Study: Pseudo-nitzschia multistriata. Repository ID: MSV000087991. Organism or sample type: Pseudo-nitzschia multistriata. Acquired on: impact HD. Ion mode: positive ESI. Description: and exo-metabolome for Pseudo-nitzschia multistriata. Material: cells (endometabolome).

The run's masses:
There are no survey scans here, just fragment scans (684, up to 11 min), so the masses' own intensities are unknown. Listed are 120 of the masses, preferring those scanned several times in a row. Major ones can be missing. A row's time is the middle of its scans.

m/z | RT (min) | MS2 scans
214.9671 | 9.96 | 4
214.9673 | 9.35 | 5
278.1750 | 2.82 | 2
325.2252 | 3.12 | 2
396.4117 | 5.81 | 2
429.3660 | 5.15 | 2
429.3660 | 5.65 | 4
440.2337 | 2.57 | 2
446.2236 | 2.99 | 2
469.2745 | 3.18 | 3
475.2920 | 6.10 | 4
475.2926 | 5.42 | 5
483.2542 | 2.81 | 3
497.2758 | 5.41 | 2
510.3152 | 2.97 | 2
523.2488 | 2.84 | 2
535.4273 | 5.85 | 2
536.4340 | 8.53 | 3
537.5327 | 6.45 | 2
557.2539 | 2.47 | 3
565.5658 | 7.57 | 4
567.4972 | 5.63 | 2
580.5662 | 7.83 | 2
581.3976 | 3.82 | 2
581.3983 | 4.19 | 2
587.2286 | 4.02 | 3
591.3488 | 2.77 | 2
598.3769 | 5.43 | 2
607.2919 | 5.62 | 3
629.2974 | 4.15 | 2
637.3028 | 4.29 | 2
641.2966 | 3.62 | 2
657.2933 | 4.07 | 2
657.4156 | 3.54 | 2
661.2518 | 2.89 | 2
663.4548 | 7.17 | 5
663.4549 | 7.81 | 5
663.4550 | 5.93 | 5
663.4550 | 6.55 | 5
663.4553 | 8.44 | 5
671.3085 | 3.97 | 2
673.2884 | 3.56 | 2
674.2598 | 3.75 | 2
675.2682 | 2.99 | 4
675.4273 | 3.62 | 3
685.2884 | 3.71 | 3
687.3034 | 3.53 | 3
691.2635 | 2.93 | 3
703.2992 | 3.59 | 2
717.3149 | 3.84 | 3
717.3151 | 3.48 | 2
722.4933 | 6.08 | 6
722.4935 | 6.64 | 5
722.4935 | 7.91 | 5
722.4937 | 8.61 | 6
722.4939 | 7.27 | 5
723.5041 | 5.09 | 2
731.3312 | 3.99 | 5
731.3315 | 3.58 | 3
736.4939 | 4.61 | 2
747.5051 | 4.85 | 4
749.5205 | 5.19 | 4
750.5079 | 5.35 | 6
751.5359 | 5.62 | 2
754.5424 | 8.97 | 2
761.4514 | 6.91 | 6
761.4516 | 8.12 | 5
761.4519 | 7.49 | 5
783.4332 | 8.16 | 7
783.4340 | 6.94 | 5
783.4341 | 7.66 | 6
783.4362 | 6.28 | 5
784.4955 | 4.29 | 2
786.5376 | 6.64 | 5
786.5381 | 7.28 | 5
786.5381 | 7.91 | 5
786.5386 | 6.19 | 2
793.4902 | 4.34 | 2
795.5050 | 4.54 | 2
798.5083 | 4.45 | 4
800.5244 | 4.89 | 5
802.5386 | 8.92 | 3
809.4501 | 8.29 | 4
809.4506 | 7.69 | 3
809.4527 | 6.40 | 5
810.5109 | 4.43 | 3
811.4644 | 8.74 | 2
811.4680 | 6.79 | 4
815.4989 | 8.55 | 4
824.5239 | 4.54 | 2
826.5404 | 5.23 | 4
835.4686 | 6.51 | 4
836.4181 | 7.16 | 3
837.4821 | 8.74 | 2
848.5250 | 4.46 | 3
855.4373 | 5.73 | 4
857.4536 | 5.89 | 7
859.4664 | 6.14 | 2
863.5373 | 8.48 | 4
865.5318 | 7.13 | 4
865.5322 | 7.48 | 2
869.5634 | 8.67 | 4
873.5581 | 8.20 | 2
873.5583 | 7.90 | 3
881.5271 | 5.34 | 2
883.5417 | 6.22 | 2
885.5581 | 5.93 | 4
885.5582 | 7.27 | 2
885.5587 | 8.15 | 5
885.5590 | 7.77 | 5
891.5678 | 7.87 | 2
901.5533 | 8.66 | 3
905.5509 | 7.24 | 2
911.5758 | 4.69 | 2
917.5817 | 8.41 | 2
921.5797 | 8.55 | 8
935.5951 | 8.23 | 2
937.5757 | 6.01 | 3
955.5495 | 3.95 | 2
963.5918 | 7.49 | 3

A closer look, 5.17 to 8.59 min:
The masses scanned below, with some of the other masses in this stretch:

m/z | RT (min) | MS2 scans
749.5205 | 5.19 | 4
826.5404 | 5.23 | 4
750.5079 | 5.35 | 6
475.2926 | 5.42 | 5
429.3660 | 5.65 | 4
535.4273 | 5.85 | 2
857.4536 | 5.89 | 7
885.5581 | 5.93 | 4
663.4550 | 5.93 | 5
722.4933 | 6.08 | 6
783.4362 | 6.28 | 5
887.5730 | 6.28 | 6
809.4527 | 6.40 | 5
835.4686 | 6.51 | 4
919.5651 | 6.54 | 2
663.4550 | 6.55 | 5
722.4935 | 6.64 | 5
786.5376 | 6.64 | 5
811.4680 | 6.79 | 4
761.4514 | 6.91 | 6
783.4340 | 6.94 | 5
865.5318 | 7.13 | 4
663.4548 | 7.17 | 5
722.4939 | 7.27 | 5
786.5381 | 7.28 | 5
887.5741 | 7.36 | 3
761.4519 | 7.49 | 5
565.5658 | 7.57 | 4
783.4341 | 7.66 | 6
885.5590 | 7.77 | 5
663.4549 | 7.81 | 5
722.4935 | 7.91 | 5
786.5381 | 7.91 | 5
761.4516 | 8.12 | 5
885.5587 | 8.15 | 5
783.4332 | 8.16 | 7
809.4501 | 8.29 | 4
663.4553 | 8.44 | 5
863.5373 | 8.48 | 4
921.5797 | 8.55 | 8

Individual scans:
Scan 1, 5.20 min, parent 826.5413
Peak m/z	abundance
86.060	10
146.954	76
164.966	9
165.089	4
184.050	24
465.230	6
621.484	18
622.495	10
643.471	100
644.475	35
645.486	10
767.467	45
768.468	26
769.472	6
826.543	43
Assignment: Precursor loses C3H9N to 767.467. Fragments with one fitting formula: 86.060 C4H8NO+.

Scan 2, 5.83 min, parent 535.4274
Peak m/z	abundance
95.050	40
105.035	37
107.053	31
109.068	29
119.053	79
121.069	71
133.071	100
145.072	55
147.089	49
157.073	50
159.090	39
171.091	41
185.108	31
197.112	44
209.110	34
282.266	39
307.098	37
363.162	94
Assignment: Fragments with one fitting formula: 171.091 C11H11N2+.

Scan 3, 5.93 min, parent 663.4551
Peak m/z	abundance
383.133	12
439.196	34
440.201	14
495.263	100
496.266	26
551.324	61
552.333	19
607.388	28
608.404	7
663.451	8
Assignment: Ion formula C42H64O4P+; adduct and structure open. This scan alone may not settle the call.

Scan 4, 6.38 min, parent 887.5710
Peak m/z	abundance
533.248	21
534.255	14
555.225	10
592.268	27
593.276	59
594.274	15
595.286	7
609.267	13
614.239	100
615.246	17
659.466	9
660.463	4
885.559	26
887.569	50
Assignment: Ion formula C55H75N4O6+; adduct and structure open. This scan alone may not settle the call.

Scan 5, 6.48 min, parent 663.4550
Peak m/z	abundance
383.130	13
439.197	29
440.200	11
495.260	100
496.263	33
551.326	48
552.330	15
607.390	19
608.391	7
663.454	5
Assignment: Ion formula C42H64O4P+; adduct and structure open. This scan alone may not settle the call. Some main peaks are unassigned, so the spectrum may be mixed.

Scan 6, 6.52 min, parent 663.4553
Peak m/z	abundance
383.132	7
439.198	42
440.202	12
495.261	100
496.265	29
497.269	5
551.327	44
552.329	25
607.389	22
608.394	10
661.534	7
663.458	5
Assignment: Ion formula C42H64O4P+; adduct and structure open. This scan alone may not settle the call.

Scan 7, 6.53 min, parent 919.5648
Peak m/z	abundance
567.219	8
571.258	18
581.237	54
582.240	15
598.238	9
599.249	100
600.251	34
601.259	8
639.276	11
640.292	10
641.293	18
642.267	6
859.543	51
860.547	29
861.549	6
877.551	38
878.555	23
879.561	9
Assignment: Precursor loses C2H2O to 877.551, C2H4O2 to 859.543.

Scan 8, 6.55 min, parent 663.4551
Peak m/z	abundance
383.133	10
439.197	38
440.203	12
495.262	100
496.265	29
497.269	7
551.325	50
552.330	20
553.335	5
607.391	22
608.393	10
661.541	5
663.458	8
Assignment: Ion formula C42H64O4P+; adduct and structure open. This scan alone may not settle the call.

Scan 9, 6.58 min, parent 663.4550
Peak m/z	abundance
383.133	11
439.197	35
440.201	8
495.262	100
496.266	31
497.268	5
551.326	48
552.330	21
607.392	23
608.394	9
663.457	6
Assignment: Ion formula C42H64O4P+; adduct and structure open. This scan alone may not settle the call.

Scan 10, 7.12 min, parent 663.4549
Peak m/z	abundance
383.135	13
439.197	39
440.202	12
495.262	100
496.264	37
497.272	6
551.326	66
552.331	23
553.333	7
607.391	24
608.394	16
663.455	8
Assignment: Ion formula C42H64O4P+; adduct and structure open. This scan alone may not settle the call.

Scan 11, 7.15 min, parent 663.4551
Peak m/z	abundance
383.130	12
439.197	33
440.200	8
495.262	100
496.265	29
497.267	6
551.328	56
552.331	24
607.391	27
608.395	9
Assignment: Ion formula C42H64O4P+; adduct and structure open. This scan alone may not settle the call.

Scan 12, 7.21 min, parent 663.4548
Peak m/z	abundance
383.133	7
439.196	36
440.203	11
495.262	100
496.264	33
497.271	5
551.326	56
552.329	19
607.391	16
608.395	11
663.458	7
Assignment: Ion formula C42H64O4P+; adduct and structure open. This scan alone may not settle the call.

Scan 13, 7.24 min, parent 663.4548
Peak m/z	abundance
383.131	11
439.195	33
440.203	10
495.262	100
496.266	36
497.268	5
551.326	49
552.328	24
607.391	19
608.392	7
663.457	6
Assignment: Ion formula C42H64O4P+; adduct and structure open. This scan alone may not settle the call.

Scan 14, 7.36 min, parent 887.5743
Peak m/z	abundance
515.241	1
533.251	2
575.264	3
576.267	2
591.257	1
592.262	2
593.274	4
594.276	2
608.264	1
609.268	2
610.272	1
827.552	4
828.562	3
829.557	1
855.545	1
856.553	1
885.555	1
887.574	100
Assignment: Precursor loses CH4O to 855.545, C2H4O2 to 827.552.

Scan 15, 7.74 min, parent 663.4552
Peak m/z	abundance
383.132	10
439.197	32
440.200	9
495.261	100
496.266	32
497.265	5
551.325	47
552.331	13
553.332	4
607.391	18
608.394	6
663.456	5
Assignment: Ion formula C42H64O4P+; adduct and structure open. This scan alone may not settle the call.

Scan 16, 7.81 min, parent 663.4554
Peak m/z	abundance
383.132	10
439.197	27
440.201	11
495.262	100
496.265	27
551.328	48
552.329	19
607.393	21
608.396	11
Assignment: Ion formula C42H64O4P+; adduct and structure open. This scan alone may not settle the call.

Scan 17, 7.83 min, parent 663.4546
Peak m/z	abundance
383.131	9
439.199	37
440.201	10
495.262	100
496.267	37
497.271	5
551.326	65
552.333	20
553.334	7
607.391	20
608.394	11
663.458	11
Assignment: Ion formula C42H64O4P+; adduct and structure open. This scan alone may not settle the call.

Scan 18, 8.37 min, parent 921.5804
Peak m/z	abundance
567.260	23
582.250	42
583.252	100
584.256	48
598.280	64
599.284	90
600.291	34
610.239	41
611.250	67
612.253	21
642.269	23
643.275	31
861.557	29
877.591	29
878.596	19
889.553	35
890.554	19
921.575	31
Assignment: Precursor loses CH4O to 889.553, CO2 to 877.591, C2H4O2 to 861.557.

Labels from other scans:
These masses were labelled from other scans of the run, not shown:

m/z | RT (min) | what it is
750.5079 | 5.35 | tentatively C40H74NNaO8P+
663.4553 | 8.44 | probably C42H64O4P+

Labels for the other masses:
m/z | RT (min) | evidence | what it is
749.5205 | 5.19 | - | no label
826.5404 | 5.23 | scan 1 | no label
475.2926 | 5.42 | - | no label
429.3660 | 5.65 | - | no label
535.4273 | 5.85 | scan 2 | no label
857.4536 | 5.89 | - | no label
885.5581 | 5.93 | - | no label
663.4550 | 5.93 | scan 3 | probably C42H64O4P+
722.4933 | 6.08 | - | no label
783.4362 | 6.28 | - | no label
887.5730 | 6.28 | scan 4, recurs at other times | probably C55H75N4O6+ (perhaps background, or a peak's tail)
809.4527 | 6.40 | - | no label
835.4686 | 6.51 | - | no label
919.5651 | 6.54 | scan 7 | no label
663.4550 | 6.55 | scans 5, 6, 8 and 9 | probably C42H64O4P+ (the spectrum may be mixed)
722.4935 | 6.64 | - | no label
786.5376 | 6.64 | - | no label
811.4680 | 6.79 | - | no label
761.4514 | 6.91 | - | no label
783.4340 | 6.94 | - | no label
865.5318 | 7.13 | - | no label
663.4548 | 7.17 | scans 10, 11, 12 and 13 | probably C42H64O4P+
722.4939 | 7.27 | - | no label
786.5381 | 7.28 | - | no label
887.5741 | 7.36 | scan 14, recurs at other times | no label (perhaps background, or a peak's tail)
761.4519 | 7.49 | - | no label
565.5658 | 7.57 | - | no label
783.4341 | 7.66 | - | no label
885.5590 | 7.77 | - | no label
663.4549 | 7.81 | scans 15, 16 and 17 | probably C42H64O4P+
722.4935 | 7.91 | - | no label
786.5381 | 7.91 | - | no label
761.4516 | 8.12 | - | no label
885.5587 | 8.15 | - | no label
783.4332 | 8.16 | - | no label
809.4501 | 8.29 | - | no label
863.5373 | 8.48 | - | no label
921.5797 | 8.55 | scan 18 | no label